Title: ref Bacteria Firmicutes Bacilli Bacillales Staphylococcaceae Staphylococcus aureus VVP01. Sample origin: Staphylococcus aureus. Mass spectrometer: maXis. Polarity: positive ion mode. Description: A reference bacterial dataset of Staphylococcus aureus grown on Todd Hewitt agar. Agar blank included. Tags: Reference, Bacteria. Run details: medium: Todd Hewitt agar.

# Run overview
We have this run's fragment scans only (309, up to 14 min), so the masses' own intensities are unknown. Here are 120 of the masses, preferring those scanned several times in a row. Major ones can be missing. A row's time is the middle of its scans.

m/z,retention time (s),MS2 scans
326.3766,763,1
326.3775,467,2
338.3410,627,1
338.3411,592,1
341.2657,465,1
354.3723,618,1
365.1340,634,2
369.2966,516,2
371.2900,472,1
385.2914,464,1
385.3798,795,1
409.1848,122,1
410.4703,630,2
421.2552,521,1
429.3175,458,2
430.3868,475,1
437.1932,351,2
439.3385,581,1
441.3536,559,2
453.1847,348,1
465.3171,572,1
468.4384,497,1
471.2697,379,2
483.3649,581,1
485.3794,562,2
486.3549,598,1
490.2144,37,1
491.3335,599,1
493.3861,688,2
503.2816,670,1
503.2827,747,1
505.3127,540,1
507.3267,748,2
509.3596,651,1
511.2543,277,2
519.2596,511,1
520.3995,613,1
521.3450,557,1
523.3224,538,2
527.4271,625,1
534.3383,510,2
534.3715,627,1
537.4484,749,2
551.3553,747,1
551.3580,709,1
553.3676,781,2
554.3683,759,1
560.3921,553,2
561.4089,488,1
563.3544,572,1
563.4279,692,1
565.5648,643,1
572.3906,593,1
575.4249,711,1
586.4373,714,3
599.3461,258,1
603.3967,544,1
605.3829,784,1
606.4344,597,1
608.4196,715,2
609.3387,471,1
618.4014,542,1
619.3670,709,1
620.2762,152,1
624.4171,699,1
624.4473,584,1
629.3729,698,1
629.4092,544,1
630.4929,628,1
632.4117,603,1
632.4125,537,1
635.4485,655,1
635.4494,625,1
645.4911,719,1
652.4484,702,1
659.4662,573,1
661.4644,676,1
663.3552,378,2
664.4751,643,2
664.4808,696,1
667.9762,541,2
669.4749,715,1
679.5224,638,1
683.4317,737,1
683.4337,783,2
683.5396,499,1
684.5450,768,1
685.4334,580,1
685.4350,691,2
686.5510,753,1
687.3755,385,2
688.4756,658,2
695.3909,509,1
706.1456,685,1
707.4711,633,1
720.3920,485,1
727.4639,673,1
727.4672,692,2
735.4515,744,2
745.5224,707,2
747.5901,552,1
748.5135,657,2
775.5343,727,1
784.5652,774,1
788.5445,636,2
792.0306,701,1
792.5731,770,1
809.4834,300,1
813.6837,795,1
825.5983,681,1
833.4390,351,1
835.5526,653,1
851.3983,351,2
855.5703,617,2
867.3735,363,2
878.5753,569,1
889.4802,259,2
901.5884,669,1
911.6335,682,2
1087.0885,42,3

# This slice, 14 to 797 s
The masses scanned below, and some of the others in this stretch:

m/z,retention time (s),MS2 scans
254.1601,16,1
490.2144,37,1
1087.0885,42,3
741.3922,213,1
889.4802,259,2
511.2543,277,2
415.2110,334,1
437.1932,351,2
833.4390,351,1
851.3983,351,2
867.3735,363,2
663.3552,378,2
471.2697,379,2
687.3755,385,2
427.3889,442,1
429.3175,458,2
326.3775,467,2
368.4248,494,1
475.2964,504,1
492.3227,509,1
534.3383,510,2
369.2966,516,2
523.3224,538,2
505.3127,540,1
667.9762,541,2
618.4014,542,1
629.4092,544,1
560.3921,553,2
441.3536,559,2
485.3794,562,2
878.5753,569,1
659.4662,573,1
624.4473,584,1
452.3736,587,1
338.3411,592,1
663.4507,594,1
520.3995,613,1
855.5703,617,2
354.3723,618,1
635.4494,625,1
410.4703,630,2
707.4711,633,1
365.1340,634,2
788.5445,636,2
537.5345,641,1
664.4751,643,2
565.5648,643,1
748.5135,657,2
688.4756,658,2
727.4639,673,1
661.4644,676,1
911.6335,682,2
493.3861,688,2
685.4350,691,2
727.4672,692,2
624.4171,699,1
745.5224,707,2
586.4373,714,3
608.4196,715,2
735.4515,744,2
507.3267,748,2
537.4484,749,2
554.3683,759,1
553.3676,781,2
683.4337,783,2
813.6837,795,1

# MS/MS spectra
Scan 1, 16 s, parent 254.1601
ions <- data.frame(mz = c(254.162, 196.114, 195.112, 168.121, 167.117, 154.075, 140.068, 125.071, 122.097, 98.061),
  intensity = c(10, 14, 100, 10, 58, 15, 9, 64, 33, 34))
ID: [M+H]+ of C11H19N5O2; a weak lead is Verpacamide A, NC(N)=NCCCC1NC(=O)C2CCCN2C1=O or something close to it. Confidence 0.64. Likely class: Carboxylic acids and derivatives.
Fragment ions: 98.061 C5H8NO+ | 122.097 C8H12N+ | 125.071 C6H9N2O+ | 167.117 C9H15N2O+ (C2H5N3O lost) | 195.112 C10H15N2O2+ (CH5N3 lost) | 254.162 C11H20N5O2+ precursor

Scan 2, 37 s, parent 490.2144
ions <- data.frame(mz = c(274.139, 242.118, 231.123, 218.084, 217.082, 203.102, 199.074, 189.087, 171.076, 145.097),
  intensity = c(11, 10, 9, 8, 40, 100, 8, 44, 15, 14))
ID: Tentative composition C19H32N5O10+. Confidence 0.69.
Fragment ions: 145.097 C6H13N2O2+ | 171.076 C7H11N2O3+ | 189.087 C7H13N2O4+ | 199.074 C13H11O2+ | 203.102 C8H15N2O4+ | 217.082 C8H13N2O5+ | 242.118 C15H16NO2+ | 274.139 C11H20N3O5+

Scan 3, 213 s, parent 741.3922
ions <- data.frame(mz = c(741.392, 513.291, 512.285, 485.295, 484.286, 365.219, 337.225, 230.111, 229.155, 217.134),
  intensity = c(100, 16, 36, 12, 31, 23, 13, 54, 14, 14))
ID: Tentative composition C36H53N8O9+. Confidence 0.65.
Fragment ions: 217.134 C13H17N2O+ | 229.155 C11H21N2O3+ | 741.392 C36H53N8O9+ precursor
Possible structures for C36H52N8O9 [M+H]+ (probability): 0.37 CCC(C)C(NC(=O)C1CCCN1C(=O)CNC(=O)C1CCCN1C(=O)C(N)Cc1ccccc1)C(=O)N1CCCC1C(=O)NC(CC(N)=O)C(=O)O | 0.63 none of these

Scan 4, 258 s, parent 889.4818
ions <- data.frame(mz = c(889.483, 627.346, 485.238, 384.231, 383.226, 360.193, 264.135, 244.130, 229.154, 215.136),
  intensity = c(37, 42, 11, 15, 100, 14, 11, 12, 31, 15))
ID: Tentative composition C46H65N8O10+. Confidence 0.58.
Fragment ions: 229.154 C11H21N2O3+ | 264.135 C13H18N3O3+ | 889.483 C46H65N8O10+ precursor

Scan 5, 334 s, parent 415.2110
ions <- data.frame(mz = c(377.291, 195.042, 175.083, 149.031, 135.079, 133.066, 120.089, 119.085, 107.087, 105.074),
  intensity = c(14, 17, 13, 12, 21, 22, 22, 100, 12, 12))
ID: Tentative composition C22H32NaO6+.

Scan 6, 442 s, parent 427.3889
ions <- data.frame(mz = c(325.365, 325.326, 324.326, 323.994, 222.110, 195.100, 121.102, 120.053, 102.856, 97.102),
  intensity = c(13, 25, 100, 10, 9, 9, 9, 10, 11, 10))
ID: Tentative composition C25H51N2O3+. Confidence 0.58.
Fragment ions: 97.102 C7H13+ | 121.102 C9H13+ | 195.100 C11H15O3+ | 324.326 C21H42NO+
Possible structures for C25H50N2O3 [M+H]+ (probability): 0.38 carboxymethyl-dimethyl-[3-(octadecanoylamino)propyl]azanium, CCCCCCCCCCCCCCCCCC(=O)NCCC[N+](C)(C)CC(=O)[O-] | 0.05 CC(C)CCCCCCCCCCCCCCC(=O)NCCC[N+](C)(C)CC(=O)[O-] | 0.57 none of these

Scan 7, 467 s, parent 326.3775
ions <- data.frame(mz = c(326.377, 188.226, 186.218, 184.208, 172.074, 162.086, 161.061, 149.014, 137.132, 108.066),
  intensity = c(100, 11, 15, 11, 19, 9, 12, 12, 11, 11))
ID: Tentative composition C22H48N+.

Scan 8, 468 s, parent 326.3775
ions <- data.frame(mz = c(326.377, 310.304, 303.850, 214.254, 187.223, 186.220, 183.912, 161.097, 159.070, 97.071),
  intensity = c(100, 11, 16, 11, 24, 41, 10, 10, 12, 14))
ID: [M]+ of C22H48N; a weak lead is Didecyl-dimethylammonium, CCCCCCCCCC[N+](C)(C)CCCCCCCCCC or something close to it.

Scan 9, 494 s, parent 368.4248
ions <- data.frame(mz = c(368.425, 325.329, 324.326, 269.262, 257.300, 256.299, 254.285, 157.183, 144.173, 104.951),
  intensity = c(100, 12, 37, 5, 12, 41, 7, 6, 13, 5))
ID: C25H54N+; most likely C25H54N as [M]+. No structure assigned.

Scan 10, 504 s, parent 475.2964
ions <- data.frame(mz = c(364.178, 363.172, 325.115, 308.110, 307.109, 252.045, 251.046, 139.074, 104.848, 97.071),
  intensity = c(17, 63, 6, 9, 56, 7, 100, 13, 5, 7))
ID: [M+H]+ of C28H43O4P; best candidate, uncertain: bis(2,4-ditert-butylphenyl) hydrogen phosphate, CC(C)(C)c1ccc(OP(=O)(O)Oc2ccc(C(C)(C)C)cc2C(C)(C)C)c(C(C)(C)C)c1. Confidence 0.66.
Fragment ions: 251.046 C12H12O4P+ | 307.109 C16H20O4P+ | 363.172 C20H28O4P+
Possible structures for C28H43O4P [M+H]+ (probability): 0.66 bis(2,4-ditert-butylphenyl) hydrogen phosphate, CC(C)(C)c1ccc(OP(=O)(O)Oc2ccc(C(C)(C)C)cc2C(C)(C)C)c(C(C)(C)C)c1 | 0.34 none of these

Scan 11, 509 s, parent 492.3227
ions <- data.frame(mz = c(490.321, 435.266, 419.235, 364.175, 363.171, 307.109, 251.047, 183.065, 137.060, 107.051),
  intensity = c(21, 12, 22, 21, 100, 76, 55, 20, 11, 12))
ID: Elutes with scan 10, and the two masses fit one molecule, C28H43O4P, as [M+H]+ there and [M+NH4]+ here. The ion is then C28H47NO4P+.
Fragment ions: 307.109 C16H20O4P+ | 363.171 C20H28O4P+ | 419.235 C24H36O4P+ (C4H11N lost) | 435.266 C25H40O4P+ (C3H7N lost)

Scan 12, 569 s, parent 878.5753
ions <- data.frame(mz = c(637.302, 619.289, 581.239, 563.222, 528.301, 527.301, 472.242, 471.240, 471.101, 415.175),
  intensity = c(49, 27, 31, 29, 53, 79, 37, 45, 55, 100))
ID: Tentative composition C45H85NO13P+. Confidence 0.58.
Fragment ions: 581.239 C25H42O13P+ | 637.302 C29H50O13P+

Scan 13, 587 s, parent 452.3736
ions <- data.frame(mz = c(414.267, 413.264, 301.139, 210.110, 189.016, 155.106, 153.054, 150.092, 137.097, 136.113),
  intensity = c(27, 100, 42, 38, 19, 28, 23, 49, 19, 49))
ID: Tentative composition C27H50NO4+. Some main peaks are unassigned, so the spectrum may be mixed.

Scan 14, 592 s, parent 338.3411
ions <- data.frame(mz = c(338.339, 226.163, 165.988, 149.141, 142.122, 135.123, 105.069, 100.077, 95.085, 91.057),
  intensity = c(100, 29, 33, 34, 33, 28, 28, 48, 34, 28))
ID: Tentative composition C22H44NO+. This spectrum alone may not be enough to confirm it. Some main peaks are unassigned, so the spectrum may be mixed.

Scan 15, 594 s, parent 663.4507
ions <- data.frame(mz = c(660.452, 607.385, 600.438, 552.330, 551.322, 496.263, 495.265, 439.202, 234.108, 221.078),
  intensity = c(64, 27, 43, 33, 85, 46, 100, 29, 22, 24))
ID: [M+H]+ of C42H63O4P; a weak lead is Tris(2,4-di-tert-butylphenyl)phosphate, CC(C)(C)c1ccc(OP(=O)(Oc2ccc(C(C)(C)C)cc2C(C)(C)C)Oc2ccc(C(C)(C)C)cc2C(C)(C)C)c(C(C)(C)C)c1 or something close to it. Some main peaks are unassigned, so the spectrum may be mixed.

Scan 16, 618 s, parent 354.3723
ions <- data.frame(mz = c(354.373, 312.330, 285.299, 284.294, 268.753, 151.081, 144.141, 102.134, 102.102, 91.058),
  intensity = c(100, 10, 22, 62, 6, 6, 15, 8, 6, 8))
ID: Tentative composition C23H48NO+. Confidence 0.81.
Fragment ions: 284.294 C18H38NO+ (C5H10 lost) | 354.373 C23H48NO+ precursor
Possible structures for C23H47NO [M+H]+ (probability): 0.06 amylamine-C18:0, CCCCCCCCCCCCCCCCCC(=O)NCCCCC | 0.05 N-(3-methylbutyl)octadecanamide, CCCCCCCCCCCCCCCCCC(=O)NCCC(C)C | 0.03 N-undecyldodecanamide, CCCCCCCCCCCNC(=O)CCCCCCCCCCC | 0.86 none of these

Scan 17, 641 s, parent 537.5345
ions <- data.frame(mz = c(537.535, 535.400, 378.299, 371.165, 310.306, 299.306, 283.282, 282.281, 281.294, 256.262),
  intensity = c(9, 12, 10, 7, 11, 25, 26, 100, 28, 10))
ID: Tentative composition C34H69N2O2+. This spectrum alone may not be enough to confirm it. Confidence 0.61.
Fragment ions: 256.262 C16H34NO+ | 281.294 C18H37N2+ | 282.281 C18H36NO+ | 299.306 C18H39N2O+ | 537.535 C34H69N2O2+ precursor
Possible structures for C34H68N2O2 [M+H]+ (probability): 0.36 N-[2-(hexadecanoylamino)ethyl]hexadecanamide, CCCCCCCCCCCCCCCC(=O)NCCNC(=O)CCCCCCCCCCCCCCC | 0.64 none of these

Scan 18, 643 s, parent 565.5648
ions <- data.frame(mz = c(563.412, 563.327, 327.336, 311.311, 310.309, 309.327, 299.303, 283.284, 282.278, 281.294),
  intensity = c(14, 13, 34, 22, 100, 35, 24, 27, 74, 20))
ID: Tentative composition C36H73N2O2+. Confidence 0.58.
Fragment ions: 281.294 C18H37N2+ | 282.278 C18H36NO+ | 299.303 C18H39N2O+ | 309.327 C20H41N2+ | 310.309 C20H40NO+ | 327.336 C20H43N2O+
Possible structures for C36H72N2O2 [M+H]+ (probability): 0.30 N-[2-(hexadecanoylamino)ethyl]octadecanamide, CCCCCCCCCCCCCCCCCC(=O)NCCNC(=O)CCCCCCCCCCCCCCC | 0.06 N-[4-(hexadecanoylamino)butyl]hexadecanamide, CCCCCCCCCCCCCCCC(=O)NCCCCNC(=O)CCCCCCCCCCCCCCC | 0.64 none of these

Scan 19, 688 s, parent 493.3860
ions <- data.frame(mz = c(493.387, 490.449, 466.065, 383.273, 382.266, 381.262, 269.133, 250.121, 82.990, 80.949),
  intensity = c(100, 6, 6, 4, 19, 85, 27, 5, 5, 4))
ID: C28H54NaO5+; most likely C28H54O5 as [M+Na]+. No structure assigned. This scan alone may not settle the call. Confidence 0.78.
Fragment ions: 381.262 C20H38NaO5+ | 383.273 C20H40NaO5+ | 493.387 C28H54NaO5+ precursor
Possible structures for C28H54O5 [M+Na]+ (probability): 0.17 2-ethylhexyl 6-[6-(2-ethylhexoxy)-6-oxohexoxy]hexanoate, CCCCC(CC)COC(=O)CCCCCOCCCCCC(=O)OCC(CC)CCCC | 0.83 none of these

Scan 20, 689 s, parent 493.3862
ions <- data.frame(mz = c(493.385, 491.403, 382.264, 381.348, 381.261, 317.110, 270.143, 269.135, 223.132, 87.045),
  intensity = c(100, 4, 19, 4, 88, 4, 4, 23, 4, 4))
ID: C28H54NaO5+; most likely C28H54O5 as [M+Na]+. No structure assigned. Confidence 0.79.
Fragment ions: 87.045 C4H7O2+ | 269.135 C12H22NaO5+ | 381.261 C20H38NaO5+ | 493.385 C28H54NaO5+ precursor
Possible structures for C28H54O5 [M+Na]+ (probability): 0.21 2-ethylhexyl 6-[6-(2-ethylhexoxy)-6-oxohexoxy]hexanoate, CCCCC(CC)COC(=O)CCCCCOCCCCCC(=O)OCC(CC)CCCC | 0.03 CCCCC(CC)COC(=O)CC(OCC(CC)CCCC)C(=O)OCC(CC)CCCC (in silico) | 0.76 none of these

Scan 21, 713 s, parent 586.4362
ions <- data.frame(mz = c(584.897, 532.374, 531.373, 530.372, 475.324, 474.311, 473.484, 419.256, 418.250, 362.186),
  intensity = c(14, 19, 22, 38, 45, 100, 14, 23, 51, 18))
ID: C36H61NO3P+; most likely C36H60NO3P as [M+H]+. No structure assigned. Confidence 0.77. Likely class: Benzene and substituted derivatives. This scan alone may not settle the call.
Fragment ions: 362.186 C20H29NO3P+ | 418.250 C24H37NO3P+ | 474.311 C28H45NO3P+ | 530.372 C32H53NO3P+ (C4H8 lost)
Possible structures for C36H60NO3P [M+H]+ (probability): 0.09 CCCCN(CCCC)P(=O)(Oc1ccc(C(C)(C)C)cc1C(C)(C)C)Oc1ccc(C(C)(C)C)cc1C(C)(C)C (in silico) | 0.03 CC(C)(C)c1cc(C(C)(C)C)c(OP(N)(=O)Oc2c(C(C)(C)C)cc(C(C)(C)C)cc2C(C)(C)C)c(C(C)(C)C)c1 (in silico) | 0.88 none of these

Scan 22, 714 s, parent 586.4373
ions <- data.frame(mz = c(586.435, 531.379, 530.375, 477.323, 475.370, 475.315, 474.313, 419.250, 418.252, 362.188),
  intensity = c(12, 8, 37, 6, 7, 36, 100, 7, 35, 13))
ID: C36H61NO3P+; most likely C36H60NO3P as [M+H]+. No structure assigned. Confidence 0.78.
Fragment ions: 362.188 C20H29NO3P+ | 418.252 C24H37NO3P+ | 474.313 C28H45NO3P+ | 530.375 C32H53NO3P+ (C4H8 lost) | 586.435 C36H61NO3P+ precursor
Possible structures for C36H60NO3P [M+H]+ (probability): 0.11 CCCCN(CCCC)P(=O)(Oc1ccc(C(C)(C)C)cc1C(C)(C)C)Oc1ccc(C(C)(C)C)cc1C(C)(C)C (in silico) | 0.03 CC(C)(C)c1cc(C(C)(C)C)c(OP(N)(=O)Oc2c(C(C)(C)C)cc(C(C)(C)C)cc2C(C)(C)C)c(C(C)(C)C)c1 (in silico) | 0.86 none of these

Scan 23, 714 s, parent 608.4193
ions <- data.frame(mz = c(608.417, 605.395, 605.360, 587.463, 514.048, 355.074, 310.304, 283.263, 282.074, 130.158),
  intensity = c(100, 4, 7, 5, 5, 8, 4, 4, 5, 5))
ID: Appears at about the same time as scan 21, and together they fit one molecule, C36H60NO3P, as [M+H]+ there and [M+Na]+ here. The ion is then C36H60NNaO3P+.

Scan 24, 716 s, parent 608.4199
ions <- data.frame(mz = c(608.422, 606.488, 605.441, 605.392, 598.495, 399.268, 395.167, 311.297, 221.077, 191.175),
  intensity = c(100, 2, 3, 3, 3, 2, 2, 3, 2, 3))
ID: Elutes with scan 21, and together they fit one molecule, C36H60NO3P, as [M+H]+ there and [M+Na]+ here. The ion is then C36H60NNaO3P+.

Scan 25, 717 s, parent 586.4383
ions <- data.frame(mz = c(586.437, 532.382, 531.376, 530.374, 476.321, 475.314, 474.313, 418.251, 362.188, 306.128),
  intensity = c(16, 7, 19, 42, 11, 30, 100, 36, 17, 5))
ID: C36H61NO3P+; most likely C36H60NO3P as [M+H]+. No structure assigned. Confidence 0.80. Likely class: Benzene and substituted derivatives.
Fragment ions: 362.188 C20H29NO3P+ | 418.251 C24H37NO3P+ | 474.313 C28H45NO3P+ | 530.374 C32H53NO3P+ (C4H8 lost) | 586.437 C36H61NO3P+ precursor
Possible structures for C36H60NO3P [M+H]+ (probability): 0.11 CCCCN(CCCC)P(=O)(Oc1ccc(C(C)(C)C)cc1C(C)(C)C)Oc1ccc(C(C)(C)C)cc1C(C)(C)C (in silico) | 0.03 CC(C)(C)c1cc(C(C)(C)C)c(OP(N)(=O)Oc2c(C(C)(C)C)cc(C(C)(C)C)cc2C(C)(C)C)c(C(C)(C)C)c1 (in silico) | 0.86 none of these

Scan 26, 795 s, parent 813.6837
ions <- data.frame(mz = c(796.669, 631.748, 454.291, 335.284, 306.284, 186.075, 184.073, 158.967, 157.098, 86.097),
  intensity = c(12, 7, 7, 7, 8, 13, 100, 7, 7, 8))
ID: Probably SM 42:2;O2, C47H93N2O6P, as [M+H]+. Confidence 0.75.
Fragment ions: 86.097 C5H12N+ | 157.098 C7H13N2O2+ | 184.073 C5H15NO4P+

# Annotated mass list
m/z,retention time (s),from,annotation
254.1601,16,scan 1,"tentatively Verpacamide A or an isomer, C11H19N5O2 [M+H]+"
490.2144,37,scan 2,tentatively C19H32N5O10+
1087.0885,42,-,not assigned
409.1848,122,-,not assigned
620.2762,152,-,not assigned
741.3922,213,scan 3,tentatively C36H53N8O9+
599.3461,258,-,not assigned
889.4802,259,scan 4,tentatively C46H65N8O10+
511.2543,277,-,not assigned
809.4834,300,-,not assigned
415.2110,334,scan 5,tentatively C22H32NaO6+
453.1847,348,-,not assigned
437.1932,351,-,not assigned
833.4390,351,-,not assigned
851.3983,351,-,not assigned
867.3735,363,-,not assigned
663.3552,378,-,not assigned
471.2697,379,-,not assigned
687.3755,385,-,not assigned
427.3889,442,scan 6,tentatively C25H51N2O3+
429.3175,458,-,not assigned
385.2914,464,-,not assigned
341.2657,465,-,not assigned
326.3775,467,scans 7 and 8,"tentatively Didecyl-dimethylammonium or an isomer, C22H48N [M]+, usually a lab contaminant"
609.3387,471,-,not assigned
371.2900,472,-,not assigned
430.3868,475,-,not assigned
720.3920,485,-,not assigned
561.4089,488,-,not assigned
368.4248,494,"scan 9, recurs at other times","probably C25H54N [M]+ (perhaps background, or a peak's tail)"
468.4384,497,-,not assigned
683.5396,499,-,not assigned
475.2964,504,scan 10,"tentatively bis(2,4-ditert-butylphenyl) hydrogen phosphate, C28H43O4P [M+H]+, usually a lab contaminant"
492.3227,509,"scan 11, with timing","probably [M+NH4]+ of the molecule that gives 475.2964 (C28H43O4P), usually a lab contaminant"
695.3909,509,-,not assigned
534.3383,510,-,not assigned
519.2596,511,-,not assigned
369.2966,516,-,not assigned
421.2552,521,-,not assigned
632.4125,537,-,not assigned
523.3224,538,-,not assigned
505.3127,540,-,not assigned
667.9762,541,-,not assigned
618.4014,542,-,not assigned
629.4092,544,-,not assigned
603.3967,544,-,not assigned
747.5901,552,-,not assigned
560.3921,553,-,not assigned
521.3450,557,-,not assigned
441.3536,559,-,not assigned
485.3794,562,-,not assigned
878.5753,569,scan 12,tentatively C45H85NO13P+
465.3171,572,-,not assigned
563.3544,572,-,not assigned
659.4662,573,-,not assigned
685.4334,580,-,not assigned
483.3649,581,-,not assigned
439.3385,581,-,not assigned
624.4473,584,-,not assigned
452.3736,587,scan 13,tentatively C27H50NO4+ (the spectrum may be mixed)
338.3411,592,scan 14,tentatively C22H44NO+ (the spectrum may be mixed)
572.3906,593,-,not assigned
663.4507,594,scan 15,"tentatively Tris(2,4-di-tert-butylphenyl)phosphate or an isomer, C42H63O4P [M+H]+ (the spectrum may be mixed), usually a lab contaminant"
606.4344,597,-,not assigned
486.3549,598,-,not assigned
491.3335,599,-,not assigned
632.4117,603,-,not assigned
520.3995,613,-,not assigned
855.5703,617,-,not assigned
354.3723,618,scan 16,tentatively C23H48NO+
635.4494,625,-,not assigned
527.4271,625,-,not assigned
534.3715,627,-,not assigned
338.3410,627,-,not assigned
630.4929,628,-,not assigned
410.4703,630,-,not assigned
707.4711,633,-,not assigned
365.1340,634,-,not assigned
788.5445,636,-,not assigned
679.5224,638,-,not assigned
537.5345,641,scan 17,tentatively C34H69N2O2+
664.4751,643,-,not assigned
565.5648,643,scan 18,tentatively C36H73N2O2+
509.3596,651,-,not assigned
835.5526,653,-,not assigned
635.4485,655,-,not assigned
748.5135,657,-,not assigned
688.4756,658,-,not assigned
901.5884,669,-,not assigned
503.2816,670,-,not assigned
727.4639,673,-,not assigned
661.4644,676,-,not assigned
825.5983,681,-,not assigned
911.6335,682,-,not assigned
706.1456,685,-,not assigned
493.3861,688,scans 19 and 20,probably C28H54O5 [M+Na]+
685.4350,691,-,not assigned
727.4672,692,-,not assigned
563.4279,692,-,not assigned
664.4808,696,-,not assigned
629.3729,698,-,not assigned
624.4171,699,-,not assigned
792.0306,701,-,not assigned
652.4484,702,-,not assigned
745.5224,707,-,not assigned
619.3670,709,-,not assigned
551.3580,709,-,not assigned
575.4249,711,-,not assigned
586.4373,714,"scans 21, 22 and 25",probably C36H60NO3P [M+H]+
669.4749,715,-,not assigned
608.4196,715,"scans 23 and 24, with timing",probably [M+Na]+ of the molecule that gives 586.4373 (C36H60NO3P)
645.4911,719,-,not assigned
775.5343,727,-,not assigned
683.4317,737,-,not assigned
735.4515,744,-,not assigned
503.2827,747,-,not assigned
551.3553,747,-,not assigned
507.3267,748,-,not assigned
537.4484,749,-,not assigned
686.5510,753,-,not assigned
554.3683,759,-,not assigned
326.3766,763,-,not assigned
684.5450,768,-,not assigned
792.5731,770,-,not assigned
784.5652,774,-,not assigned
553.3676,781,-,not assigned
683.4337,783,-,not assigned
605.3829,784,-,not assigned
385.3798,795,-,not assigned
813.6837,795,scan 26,"likely SM 42:2;O2, C47H93N2O6P [M+H]+"

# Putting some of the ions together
- At 504 s, 2 masses probably come from one molecule, tentatively bis(2,4-ditert-butylphenyl) hydrogen phosphate (C28H43O4P), usually a lab contaminant: 475.2964 [M+H]+ and 492.3227 [M+NH4]+.
- At 714 s, 2 masses probably come from one molecule, C36H60NO3P: 586.4373 [M+H]+ and 608.4196 [M+Na]+.